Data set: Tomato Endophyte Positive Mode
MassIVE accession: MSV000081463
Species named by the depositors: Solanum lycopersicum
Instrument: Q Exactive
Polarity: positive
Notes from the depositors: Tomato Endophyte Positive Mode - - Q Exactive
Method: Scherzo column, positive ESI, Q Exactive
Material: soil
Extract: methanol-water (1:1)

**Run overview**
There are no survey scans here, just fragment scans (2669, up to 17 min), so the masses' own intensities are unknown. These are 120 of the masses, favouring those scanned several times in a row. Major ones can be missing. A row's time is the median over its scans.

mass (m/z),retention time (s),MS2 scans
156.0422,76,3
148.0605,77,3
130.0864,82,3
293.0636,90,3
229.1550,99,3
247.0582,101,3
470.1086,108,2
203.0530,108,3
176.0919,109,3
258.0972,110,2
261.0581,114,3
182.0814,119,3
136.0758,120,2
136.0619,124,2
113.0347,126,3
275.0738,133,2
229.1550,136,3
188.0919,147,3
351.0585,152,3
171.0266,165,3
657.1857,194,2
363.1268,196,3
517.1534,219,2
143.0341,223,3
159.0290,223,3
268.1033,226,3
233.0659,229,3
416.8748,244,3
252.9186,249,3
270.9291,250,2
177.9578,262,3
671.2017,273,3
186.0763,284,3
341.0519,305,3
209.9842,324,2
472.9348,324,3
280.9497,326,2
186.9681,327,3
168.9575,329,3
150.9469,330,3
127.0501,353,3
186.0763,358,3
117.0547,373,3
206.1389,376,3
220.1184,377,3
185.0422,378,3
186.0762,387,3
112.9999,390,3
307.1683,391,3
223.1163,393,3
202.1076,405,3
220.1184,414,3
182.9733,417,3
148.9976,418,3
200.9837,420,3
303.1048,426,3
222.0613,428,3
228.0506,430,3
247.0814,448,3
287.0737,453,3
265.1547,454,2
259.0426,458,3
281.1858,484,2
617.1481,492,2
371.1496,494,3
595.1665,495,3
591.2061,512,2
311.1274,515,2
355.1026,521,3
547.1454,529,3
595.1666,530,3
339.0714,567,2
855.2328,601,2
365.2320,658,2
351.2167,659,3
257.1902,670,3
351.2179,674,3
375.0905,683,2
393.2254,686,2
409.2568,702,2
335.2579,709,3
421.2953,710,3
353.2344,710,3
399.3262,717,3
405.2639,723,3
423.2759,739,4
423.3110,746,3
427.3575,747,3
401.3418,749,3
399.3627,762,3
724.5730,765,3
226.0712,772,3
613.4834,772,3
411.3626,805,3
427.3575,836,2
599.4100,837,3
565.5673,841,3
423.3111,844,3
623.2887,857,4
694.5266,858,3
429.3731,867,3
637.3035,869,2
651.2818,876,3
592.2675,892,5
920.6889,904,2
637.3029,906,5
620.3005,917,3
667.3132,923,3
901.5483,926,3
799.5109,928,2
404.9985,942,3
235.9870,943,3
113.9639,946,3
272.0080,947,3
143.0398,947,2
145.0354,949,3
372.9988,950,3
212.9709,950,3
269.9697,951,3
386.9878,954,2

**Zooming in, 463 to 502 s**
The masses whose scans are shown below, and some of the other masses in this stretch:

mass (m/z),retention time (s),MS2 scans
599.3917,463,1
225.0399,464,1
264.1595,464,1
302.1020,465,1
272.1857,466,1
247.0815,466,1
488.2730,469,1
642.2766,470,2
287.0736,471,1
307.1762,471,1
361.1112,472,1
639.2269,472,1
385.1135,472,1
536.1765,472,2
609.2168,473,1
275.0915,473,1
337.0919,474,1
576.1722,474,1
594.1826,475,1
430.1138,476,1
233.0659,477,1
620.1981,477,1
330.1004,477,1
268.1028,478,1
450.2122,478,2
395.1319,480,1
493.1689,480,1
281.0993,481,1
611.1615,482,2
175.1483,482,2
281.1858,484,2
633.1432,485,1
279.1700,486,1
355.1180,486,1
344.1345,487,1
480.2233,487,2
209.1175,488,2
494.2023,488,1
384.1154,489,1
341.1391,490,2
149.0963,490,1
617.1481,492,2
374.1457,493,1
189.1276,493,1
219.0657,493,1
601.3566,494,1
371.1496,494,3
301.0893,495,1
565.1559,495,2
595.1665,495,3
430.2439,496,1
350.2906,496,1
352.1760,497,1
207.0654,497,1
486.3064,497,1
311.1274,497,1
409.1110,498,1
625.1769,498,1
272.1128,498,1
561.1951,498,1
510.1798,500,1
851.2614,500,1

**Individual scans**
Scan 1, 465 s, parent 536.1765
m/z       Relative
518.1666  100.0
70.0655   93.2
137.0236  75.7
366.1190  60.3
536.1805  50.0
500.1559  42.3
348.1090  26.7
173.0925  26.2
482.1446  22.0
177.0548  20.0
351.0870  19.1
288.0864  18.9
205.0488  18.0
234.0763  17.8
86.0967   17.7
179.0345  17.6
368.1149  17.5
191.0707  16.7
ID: Likely formula C25H29NO12 ([M+H]+, ion C25H30NO12+). Confidence 0.99.
Annotated peaks: 70.0655: C4H8N+; 86.0967: C5H12N+; 137.0236: C7H5O3+; 177.0548: C10H9O3+; 179.0345: C9H7O4+; 191.0707: C11H11O3+; 234.0763: C12H12NO4+; 288.0864: C15H14NO5+; 348.1090: C17H18NO7+; 366.1190: C17H20NO8+; 368.1149: C20H18NO6+; 482.1446: C25H24NO9+ (loss of 3 H2O); 500.1559: C25H26NO10+ (loss of 2 H2O); 518.1666: C25H28NO11+ (loss of H2O); 536.1805: C25H30NO12+ (precursor)

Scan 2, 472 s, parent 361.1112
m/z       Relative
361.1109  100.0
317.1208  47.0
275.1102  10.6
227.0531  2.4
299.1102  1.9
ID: Likely formula C13H22O10 ([M+Na]+, ion C13H22NaO10+). Confidence 0.96.
Annotated peaks: 227.0531: C8H12NaO6+; 275.1102: C10H20NaO7+ (loss of C3H2O3); 299.1102: C12H20NaO7+ (loss of CH2O3); 317.1208: C12H22NaO8+ (loss of CO2); 361.1109: C13H22NaO10+ (precursor)

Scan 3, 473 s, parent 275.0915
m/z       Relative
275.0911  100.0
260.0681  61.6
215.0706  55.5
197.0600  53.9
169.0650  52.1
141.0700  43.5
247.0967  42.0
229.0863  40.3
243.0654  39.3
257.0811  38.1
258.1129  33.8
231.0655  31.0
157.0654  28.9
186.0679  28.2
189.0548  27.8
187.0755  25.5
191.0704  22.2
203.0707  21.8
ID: Level 4: C15H15O5+.
Annotated peaks: 141.0700: C11H9+; 157.0654: C11H9O+; 169.0650: C12H9O+; 186.0679: C12H10O2+•; 187.0755: C12H11O2+ (loss of C3H4O3); 189.0548: C11H9O3+ (loss of C4H6O2); 191.0704: C11H11O3+ (loss of C4H4O2); 197.0600: C13H9O2+ (loss of C2H6O3); 203.0707: C12H11O3+ (loss of C3H4O2); 215.0706: C13H11O3+ (loss of C2H4O2); 229.0863: C14H13O3+ (loss of CH2O2); 231.0655: C13H11O4+ (loss of C2H4O); 243.0654: C14H11O4+ (loss of CH4O); 247.0967: C14H15O4+ (loss of CO); 257.0811: C15H13O4+ (loss of H2O); 260.0681: C14H12O5+•; 275.0911: C15H15O5+ (precursor)

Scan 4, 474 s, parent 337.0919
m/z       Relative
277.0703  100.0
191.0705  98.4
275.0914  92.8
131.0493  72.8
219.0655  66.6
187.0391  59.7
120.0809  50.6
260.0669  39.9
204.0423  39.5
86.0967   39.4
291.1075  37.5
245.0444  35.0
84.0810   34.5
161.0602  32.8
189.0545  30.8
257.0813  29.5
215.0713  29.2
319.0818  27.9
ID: Precursor loses H2O to 319.0818, C2H4O2 to 277.0703, C6H8O6 to 161.0602. Fragments with one fitting formula: 120.0809 C8H10N+, 86.0967 C5H12N+, 84.0810 C5H10N+. Commonly read as 120.0809 (phenylalanine immonium), 86.0967 (leucine or isoleucine immonium), 84.0810 (lysine or pipecolate immonium), though other structures fit.

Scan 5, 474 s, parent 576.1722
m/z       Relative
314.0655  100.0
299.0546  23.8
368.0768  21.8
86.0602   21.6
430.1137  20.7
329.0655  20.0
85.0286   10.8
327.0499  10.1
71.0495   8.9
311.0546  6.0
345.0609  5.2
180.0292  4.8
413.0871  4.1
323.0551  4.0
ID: The ion is C27H30NO13+. This ion alone may not settle the call. Confidence 0.93.
Annotated peaks: 71.0495: C4H7O+; 85.0286: C4H5O2+; 86.0602: C4H8NO+; 180.0292: C8H6NO4+; 299.0546: C16H11O6+; 311.0546: C17H11O6+; 314.0655: C16H12NO6+; 323.0551: C18H11O6+; 327.0499: C17H11O7+; 329.0655: C17H13O7+; 345.0609: C17H13O8+; 368.0768: C19H14NO7+; 413.0871: C21H17O9+; 430.1137: C21H20NO9+

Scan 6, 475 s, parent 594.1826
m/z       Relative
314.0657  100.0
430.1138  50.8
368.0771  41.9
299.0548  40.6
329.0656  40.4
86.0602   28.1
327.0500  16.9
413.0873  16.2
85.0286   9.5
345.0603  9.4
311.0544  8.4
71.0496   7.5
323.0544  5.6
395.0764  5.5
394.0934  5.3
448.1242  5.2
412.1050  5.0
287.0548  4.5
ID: The ion is C27H32NO14+. Confidence 0.96.
Annotated peaks: 71.0496: C4H7O+; 85.0286: C4H5O2+; 86.0602: C4H8NO+; 287.0548: C15H11O6+; 299.0548: C16H11O6+; 311.0544: C17H11O6+; 314.0657: C16H12NO6+; 323.0544: C18H11O6+; 327.0500: C17H11O7+; 329.0656: C17H13O7+; 345.0603: C17H13O8+; 368.0771: C19H14NO7+; 412.1050: C21H18NO8+; 413.0873: C21H17O9+; 430.1138: C21H20NO9+; 448.1242: C21H22NO10+

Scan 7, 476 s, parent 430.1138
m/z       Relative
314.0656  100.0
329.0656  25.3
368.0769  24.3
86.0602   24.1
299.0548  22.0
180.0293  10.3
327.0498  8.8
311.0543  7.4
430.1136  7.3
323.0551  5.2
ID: Ion formula probably C21H20NO9+. Confidence 0.79.
Annotated peaks: 86.0602: C4H8NO+; 180.0293: C8H6NO4+; 299.0548: C16H11O6+; 311.0543: C17H11O6+; 314.0656: C16H12NO6+; 323.0551: C18H11O6+; 327.0498: C17H11O7+; 329.0656: C17H13O7+; 368.0769: C19H14NO7+ (loss of C2H6O2); 430.1136: C21H20NO9+ (precursor)

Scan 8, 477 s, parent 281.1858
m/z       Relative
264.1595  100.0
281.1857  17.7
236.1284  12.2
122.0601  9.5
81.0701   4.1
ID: The ion is C15H25N2O3+. Confidence 0.96.
Annotated peaks: 81.0701: C6H9+; 122.0601: C7H8NO+; 236.1284: C13H18NO3+ (loss of C2H7N); 264.1595: C15H22NO3+ (loss of NH3); 281.1857: C15H25N2O3+ (precursor)

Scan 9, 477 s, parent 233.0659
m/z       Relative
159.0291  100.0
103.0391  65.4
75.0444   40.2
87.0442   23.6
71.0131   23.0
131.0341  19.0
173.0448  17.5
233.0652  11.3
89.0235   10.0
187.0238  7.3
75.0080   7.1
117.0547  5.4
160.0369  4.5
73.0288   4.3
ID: The ion is C9H13O7+. Confidence 0.95.
Annotated peaks: 71.0131: C3H3O2+; 73.0288: C3H5O2+; 75.0080: C2H3O3+; 75.0444: C3H7O2+; 87.0442: C4H7O2+; 89.0235: C3H5O3+; 103.0391: C4H7O3+; 117.0547: C5H9O3+; 131.0341: C5H7O4+; 159.0291: C6H7O5+ (loss of C3H6O2); 173.0448: C7H9O5+ (loss of C2H4O2); 187.0238: C7H7O6+ (loss of C2H6O); 233.0652: C9H13O7+ (precursor)

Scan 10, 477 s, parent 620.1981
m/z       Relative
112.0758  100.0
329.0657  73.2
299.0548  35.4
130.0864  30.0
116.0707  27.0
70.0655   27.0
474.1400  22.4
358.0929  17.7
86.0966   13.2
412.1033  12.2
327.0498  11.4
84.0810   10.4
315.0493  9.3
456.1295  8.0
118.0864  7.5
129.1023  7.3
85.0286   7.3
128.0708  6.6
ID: Likely formula C29H33NO14 ([M+H]+, ion C29H34NO14+). Confidence 0.92.
Annotated peaks: 70.0655: C4H8N+; 84.0810: C5H10N+; 85.0286: C4H5O2+; 86.0966: C5H12N+; 112.0758: C6H10NO+; 116.0707: C5H10NO2+; 118.0864: C5H12NO2+; 128.0708: C6H10NO2+; 130.0864: C6H12NO2+; 299.0548: C16H11O6+; 315.0493: C16H11O7+; 327.0498: C17H11O7+; 329.0657: C17H13O7+; 358.0929: C18H16NO7+; 412.1033: C21H18NO8+; 456.1295: C23H22NO9+; 474.1400: C23H24NO10+

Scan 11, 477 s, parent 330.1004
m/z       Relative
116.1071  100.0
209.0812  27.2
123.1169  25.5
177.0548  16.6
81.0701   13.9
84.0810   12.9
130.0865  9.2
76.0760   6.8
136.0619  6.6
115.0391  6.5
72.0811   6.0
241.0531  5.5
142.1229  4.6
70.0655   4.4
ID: Likely formula C14H19NO6S ([M+H]+, ion C14H20NO6S+). Confidence 0.95.
Annotated peaks: 70.0655: C4H8N+; 72.0811: C4H10N+; 76.0760: C3H10NO+; 81.0701: C6H9+; 84.0810: C5H10N+; 115.0391: C5H7O3+; 116.1071: C6H14NO+; 123.1169: C9H15+; 130.0865: C6H12NO2+; 142.1229: C8H16NO+; 177.0548: C10H9O3+; 209.0812: C11H13O4+; 241.0531: C11H13O4S+ (loss of C3H7NO2)

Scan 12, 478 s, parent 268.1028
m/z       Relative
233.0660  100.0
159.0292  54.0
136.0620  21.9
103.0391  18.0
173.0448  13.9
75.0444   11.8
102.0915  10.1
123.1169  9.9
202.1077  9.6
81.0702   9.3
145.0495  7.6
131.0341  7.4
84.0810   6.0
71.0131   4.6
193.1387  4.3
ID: Likely formula C9H14O8 ([M+NH4]+, ion C9H18NO8+). Confidence 0.99.
Annotated peaks: 71.0131: C3H3O2+; 75.0444: C3H7O2+; 81.0702: C6H9+; 103.0391: C4H7O3+; 131.0341: C5H7O4+; 145.0495: C6H9O4+; 159.0292: C6H7O5+; 173.0448: C7H9O5+; 233.0660: C9H13O7+ (loss of H2O + NH3)

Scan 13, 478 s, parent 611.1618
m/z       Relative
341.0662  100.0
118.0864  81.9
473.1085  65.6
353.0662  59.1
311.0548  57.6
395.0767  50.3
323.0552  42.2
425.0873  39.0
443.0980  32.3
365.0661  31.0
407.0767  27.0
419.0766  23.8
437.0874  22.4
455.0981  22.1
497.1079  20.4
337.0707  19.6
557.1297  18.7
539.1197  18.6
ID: The ion is C27H31O16+. Confidence 1.00.
Annotated peaks: 311.0548: C17H11O6+; 323.0552: C18H11O6+; 337.0707: C19H13O6+; 341.0662: C18H13O7+; 353.0662: C19H13O7+; 443.0980: C22H19O10+; 473.1085: C23H21O11+; 497.1079: C25H21O11+; 539.1197: C27H23O12+; 557.1297: C27H25O13+ (loss of 3 H2O)

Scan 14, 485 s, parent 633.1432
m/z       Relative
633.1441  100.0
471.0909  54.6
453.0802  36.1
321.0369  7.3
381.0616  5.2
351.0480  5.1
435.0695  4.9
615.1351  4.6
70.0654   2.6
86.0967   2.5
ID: Tentatively Lutonarin, O=c1cc(-c2ccc(O)c(O)c2)oc2cc(OC3OC(CO)C(O)C(O)C3O)c(C3OC(CO)C(O)C(O)C3O)c(O)c12 or a related isomer (C27H30O16, [M+Na]+). Confidence 0.53.
Ranked candidates for C27H30O16 [M+Na]+: Lutonarin, O=c1cc(-c2ccc(O)c(O)c2)oc2cc(OC3OC(CO)C(O)C(O)C3O)c(C3OC(CO)C(O)C(O)C3O)c(O)c12: 0.20; Meloside L, O=c1cc(-c2ccc(O)c(O)c2)oc2cc(O)c(C3OC(CO)C(O)C(O)C3OC3OC(CO)C(O)C(O)C3O)c(O)c12: 0.06; 2''-O-Galactopyranosylorientin, O=c1cc(-c2ccc(O)c(O)c2)oc2c(C3OC(CO)C(O)C(O)C3OC3OC(CO)C(O)C(O)C3O)c(O)cc(O)c12: 0.04; none of these: 0.70
Annotated peaks: 321.0369: C16H10NaO6+; 351.0480: C17H12NaO7+; 381.0616: C20H13O8+; 435.0695: C21H16NaO9+; 453.0802: C21H18NaO10+; 471.0909: C21H20NaO11+; 615.1351: C27H28NaO15+ (loss of H2O); 633.1441: C27H30NaO16+ (precursor)

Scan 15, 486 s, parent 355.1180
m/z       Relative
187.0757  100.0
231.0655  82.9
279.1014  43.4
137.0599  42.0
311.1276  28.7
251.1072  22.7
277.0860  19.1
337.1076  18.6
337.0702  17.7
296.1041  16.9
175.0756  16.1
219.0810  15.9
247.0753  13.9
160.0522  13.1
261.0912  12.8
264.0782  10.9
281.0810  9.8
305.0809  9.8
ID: The ion is C20H19O6+. Confidence 1.00.
Annotated peaks: 137.0599: C8H9O2+; 160.0522: C10H8O2+•; 175.0756: C11H11O2+; 187.0757: C12H11O2+; 219.0810: C16H11O+; 231.0655: C13H11O4+; 247.0753: C17H11O2+; 251.1072: C17H15O2+; 261.0912: C18H13O2+ (loss of C2H6O4); 264.0782: C17H12O3+•; 277.0860: C18H13O3+ (loss of C2H6O3); 279.1014: C18H15O3+ (loss of C2H4O3); 281.0810: C17H13O4+ (loss of C3H6O2); 296.1041: C18H16O4+•; 305.0809: C19H13O4+; 311.1276: C19H19O4+ (loss of CO2); 337.1076: C20H17O5+ (loss of H2O)

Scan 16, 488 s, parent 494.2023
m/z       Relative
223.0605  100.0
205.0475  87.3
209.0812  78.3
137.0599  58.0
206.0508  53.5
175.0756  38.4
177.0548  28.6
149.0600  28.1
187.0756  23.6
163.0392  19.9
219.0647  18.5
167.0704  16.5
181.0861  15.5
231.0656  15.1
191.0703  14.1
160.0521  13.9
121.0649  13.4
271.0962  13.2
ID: Likely formula C24H28O10 ([M+NH4]+, ion C24H32NO10+). Confidence 0.91.
Annotated peaks: 121.0649: C8H9O+; 137.0599: C8H9O2+; 149.0600: C9H9O2+; 160.0521: C10H8O2+•; 163.0392: C9H7O3+; 167.0704: C9H11O3+; 175.0756: C11H11O2+; 177.0548: C10H9O3+; 181.0861: C10H13O3+; 187.0756: C12H11O2+; 191.0703: C11H11O3+; 209.0812: C11H13O4+; 219.0647: C12H11O4+; 223.0605: C11H11O5+; 231.0656: C13H11O4+; 271.0962: C16H15O4+

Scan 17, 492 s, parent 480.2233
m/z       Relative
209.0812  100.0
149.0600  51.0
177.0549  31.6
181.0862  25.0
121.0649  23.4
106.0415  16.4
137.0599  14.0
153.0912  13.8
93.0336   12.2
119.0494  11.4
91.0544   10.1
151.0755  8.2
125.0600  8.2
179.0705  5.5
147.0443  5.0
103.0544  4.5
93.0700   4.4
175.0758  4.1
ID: Likely formula C24H30O9 ([M+NH4]+, ion C24H34NO9+). Confidence 0.93.
Annotated peaks: 91.0544: C7H7+; 93.0336: C6H5O+; 93.0700: C7H9+; 103.0544: C8H7+; 106.0415: C7H6O+•; 119.0494: C8H7O+; 121.0649: C8H9O+; 125.0600: C7H9O2+; 137.0599: C8H9O2+; 147.0443: C9H7O2+; 149.0600: C9H9O2+; 151.0755: C9H11O2+; 153.0912: C9H13O2+; 175.0758: C11H11O2+; 177.0549: C10H9O3+; 179.0705: C10H11O3+; 181.0862: C10H13O3+; 209.0812: C11H13O4+

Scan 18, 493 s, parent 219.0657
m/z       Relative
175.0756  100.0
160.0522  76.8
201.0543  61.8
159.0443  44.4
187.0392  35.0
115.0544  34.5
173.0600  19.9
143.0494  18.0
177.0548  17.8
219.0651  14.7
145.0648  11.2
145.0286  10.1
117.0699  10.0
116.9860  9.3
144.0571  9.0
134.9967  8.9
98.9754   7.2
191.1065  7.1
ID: The ion is C12H11O4+. Confidence 1.00.
Annotated peaks: 115.0544: C9H7+; 117.0699: C9H9+; 143.0494: C10H7O+ (loss of C2H4O3); 145.0286: C9H5O2+ (loss of C3H6O2); 145.0648: C10H9O+ (loss of C2H2O3); 159.0443: C10H7O2+ (loss of C2H4O2); 160.0522: C10H8O2+•; 173.0600: C11H9O2+ (loss of CH2O2); 175.0756: C11H11O2+ (loss of CO2); 177.0548: C10H9O3+ (loss of C2H2O); 187.0392: C11H7O3+ (loss of CH4O); 201.0543: C12H9O3+ (loss of H2O); 219.0651: C12H11O4+ (precursor)

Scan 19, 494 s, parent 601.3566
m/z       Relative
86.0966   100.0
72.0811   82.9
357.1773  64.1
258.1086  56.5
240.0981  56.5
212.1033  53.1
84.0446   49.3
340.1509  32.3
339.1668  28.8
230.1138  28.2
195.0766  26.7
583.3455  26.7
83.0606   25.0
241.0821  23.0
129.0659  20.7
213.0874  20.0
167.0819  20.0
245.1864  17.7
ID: Likely formula C27H48N6O9 ([M+H]+, ion C27H49N6O9+). Confidence 0.99.
Annotated peaks: 72.0811: C4H10N+; 83.0606: C4H7N2+; 84.0446: C4H6NO+; 86.0966: C5H12N+; 129.0659: C5H9N2O2+; 167.0819: C8H11N2O2+; 195.0766: C9H11N2O3+; 212.1033: C9H14N3O3+; 213.0874: C9H13N2O4+; 230.1138: C9H16N3O4+; 240.0981: C10H14N3O4+; 241.0821: C10H13N2O5+; 245.1864: C12H25N2O3+; 258.1086: C10H16N3O5+; 340.1509: C15H22N3O6+; 357.1773: C15H25N4O6+; 583.3455: C27H47N6O8+ (loss of H2O)

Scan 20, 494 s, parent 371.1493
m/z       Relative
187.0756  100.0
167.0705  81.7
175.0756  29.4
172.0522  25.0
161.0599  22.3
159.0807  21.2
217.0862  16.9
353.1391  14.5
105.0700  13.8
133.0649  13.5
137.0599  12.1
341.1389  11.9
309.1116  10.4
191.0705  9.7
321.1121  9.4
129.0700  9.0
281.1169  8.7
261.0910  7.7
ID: Ion formula probably C21H23O6+. Confidence 0.78.
Annotated peaks: 105.0700: C8H9+; 129.0700: C10H9+; 133.0649: C9H9O+; 137.0599: C8H9O2+; 159.0807: C11H11O+; 161.0599: C10H9O2+; 167.0705: C9H11O3+; 172.0522: C11H8O2+•; 175.0756: C11H11O2+; 187.0756: C12H11O2+; 191.0705: C11H11O3+; 217.0862: C13H13O3+; 261.0910: C18H13O2+; 281.1169: C18H17O3+ (loss of C3H6O3); 309.1116: C19H17O4+ (loss of C2H6O2); 321.1121: C20H17O4+; 341.1389: C20H21O5+ (loss of CH2O); 353.1391: C21H21O5+ (loss of H2O)

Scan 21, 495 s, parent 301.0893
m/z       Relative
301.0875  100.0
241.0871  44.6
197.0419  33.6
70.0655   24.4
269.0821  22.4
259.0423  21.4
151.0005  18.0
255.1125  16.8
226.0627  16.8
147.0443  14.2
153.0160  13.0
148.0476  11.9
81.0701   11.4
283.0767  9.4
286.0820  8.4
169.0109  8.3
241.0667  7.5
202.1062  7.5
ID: Precursor loses C3H6 to 259.0423. Fragments with one fitting formula: 81.0701 C6H9+, 70.0655 C4H8N+. Commonly read as 70.0655 (proline immonium), though other structures fit.

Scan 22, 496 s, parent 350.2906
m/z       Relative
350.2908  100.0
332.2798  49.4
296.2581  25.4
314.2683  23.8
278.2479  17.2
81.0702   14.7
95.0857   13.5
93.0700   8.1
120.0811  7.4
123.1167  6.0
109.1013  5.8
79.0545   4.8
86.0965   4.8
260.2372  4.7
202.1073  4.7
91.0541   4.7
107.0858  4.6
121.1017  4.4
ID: Likely formula C18H39NO5 ([M+H]+, ion C18H40NO5+). Confidence 0.96.
Annotated peaks: 79.0545: C6H7+; 81.0702: C6H9+; 86.0965: C5H12N+; 91.0541: C7H7+; 93.0700: C7H9+; 95.0857: C7H11+; 107.0858: C8H11+; 109.1013: C8H13+; 120.0811: C8H10N+; 121.1017: C9H13+; 123.1167: C9H15+; 260.2372: C18H30N+; 278.2479: C18H32NO+; 296.2581: C18H34NO2+ (loss of 3 H2O); 314.2683: C18H36NO3+ (loss of 2 H2O); 332.2798: C18H38NO4+ (loss of H2O); 350.2908: C18H40NO5+ (precursor)

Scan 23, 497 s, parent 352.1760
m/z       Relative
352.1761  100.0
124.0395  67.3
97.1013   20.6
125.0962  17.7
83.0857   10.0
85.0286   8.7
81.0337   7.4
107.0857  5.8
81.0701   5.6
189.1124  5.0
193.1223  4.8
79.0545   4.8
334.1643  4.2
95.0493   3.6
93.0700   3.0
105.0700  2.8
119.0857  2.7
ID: Formula C18H25NO6 ([M+H]+), rings plus double bonds: 7. No structure assigned.
Annotated peaks: 79.0545: C6H7+; 81.0337: C5H5O+; 81.0701: C6H9+; 83.0857: C6H11+; 85.0286: C4H5O2+; 93.0700: C7H9+; 95.0493: C6H7O+; 97.1013: C7H13+; 105.0700: C8H9+; 107.0857: C8H11+; 119.0857: C9H11+; 124.0395: C6H6NO2+; 125.0962: C8H13O+; 189.1124: C9H17O4+; 193.1223: C12H17O2+; 334.1643: C18H24NO5+ (loss of H2O); 352.1761: C18H26NO6+ (precursor)

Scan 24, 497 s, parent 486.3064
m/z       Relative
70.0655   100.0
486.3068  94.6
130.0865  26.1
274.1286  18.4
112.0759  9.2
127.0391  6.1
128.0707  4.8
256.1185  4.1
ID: The ion is C25H44NO8+. Confidence 0.95.
Annotated peaks: 70.0655: C4H8N+; 112.0759: C6H10NO+; 127.0391: C6H7O3+; 128.0707: C6H10NO2+; 130.0865: C6H12NO2+; 256.1185: C12H18NO5+; 274.1286: C12H20NO6+; 486.3068: C25H44NO8+ (precursor)

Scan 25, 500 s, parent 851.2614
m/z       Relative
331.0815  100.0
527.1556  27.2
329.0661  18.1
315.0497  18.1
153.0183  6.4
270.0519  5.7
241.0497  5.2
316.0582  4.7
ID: Likely formula C39H46O21 ([M+H]+, ion C39H47O21+). Confidence 0.85.
Annotated peaks: 153.0183: C7H5O4+; 241.0497: C14H9O4+; 315.0497: C16H11O7+; 329.0661: C17H13O7+; 331.0815: C17H15O7+; 527.1556: C27H27O11+

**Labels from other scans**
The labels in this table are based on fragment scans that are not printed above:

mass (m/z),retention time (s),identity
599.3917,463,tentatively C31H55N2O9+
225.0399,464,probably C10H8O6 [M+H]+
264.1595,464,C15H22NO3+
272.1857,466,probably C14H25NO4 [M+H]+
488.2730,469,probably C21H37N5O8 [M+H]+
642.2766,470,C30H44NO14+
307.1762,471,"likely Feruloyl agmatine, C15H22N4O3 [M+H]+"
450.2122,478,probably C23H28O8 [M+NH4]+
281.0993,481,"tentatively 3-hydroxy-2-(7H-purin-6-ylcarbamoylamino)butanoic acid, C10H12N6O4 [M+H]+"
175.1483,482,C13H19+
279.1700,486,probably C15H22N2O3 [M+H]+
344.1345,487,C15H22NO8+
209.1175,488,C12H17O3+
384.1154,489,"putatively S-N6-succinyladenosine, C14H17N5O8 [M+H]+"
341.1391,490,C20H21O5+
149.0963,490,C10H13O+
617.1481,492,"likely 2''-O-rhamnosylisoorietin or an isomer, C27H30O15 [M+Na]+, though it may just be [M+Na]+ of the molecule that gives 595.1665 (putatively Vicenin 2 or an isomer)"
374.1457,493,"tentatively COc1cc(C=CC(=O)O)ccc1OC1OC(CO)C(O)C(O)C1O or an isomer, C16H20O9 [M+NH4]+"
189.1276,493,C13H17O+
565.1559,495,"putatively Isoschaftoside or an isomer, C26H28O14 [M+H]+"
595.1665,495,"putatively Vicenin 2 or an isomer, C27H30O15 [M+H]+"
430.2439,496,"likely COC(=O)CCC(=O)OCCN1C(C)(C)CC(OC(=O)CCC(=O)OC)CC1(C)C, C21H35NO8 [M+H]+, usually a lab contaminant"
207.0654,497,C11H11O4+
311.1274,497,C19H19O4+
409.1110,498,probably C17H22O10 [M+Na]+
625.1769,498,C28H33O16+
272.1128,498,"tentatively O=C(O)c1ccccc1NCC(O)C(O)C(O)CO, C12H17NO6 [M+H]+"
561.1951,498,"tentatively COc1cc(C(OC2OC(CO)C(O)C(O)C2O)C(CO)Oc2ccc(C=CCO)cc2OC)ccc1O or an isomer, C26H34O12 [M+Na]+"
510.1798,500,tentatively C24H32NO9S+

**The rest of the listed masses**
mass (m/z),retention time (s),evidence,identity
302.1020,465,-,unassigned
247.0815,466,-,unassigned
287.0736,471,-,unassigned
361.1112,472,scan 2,probably C13H22O10 [M+Na]+
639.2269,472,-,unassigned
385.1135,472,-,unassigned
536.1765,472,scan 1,probably C25H29NO12 [M+H]+
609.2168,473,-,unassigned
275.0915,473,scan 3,C15H15O5+
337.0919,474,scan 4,unassigned
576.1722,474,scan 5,probably C27H30NO13+
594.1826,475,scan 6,C27H32NO14+
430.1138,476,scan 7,tentatively C21H20NO9+
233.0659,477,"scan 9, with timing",probably [M+H-H2O]+ of the molecule that gives 268.1028 (C9H14O8)
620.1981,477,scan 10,probably C29H33NO14 [M+H]+
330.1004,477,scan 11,probably C14H19NO6S [M+H]+
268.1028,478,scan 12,probably C9H14O8 [M+NH4]+
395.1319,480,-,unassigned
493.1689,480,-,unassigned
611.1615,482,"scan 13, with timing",probably [M+H]+ of the molecule that gives 633.1432 (tentatively Lutonarin or an isomer)
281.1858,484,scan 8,C15H25N2O3+
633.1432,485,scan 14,"tentatively Lutonarin or an isomer, C27H30O16 [M+Na]+"
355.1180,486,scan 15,C20H19O6+
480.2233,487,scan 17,probably C24H30O9 [M+NH4]+
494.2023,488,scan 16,probably C24H28O10 [M+NH4]+
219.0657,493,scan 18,C12H11O4+
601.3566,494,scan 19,probably C27H48N6O9 [M+H]+
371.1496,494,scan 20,tentatively C21H23O6+
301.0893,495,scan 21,unassigned
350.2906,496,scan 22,probably C18H39NO5 [M+H]+
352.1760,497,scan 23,probably C18H25NO6 [M+H]+
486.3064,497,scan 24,C25H44NO8+
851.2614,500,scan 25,probably C39H46O21 [M+H]+

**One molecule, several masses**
- At 478 s, 2 masses probably come from one molecule, C9H14O8: 268.1028 [M+NH4]+ and 233.0659 [M+H-H2O]+.
- At 485 s, 2 masses probably come from one molecule, tentatively Lutonarin or an isomer (C27H30O16): 633.1432 [M+Na]+ and 611.1615 [M+H]+.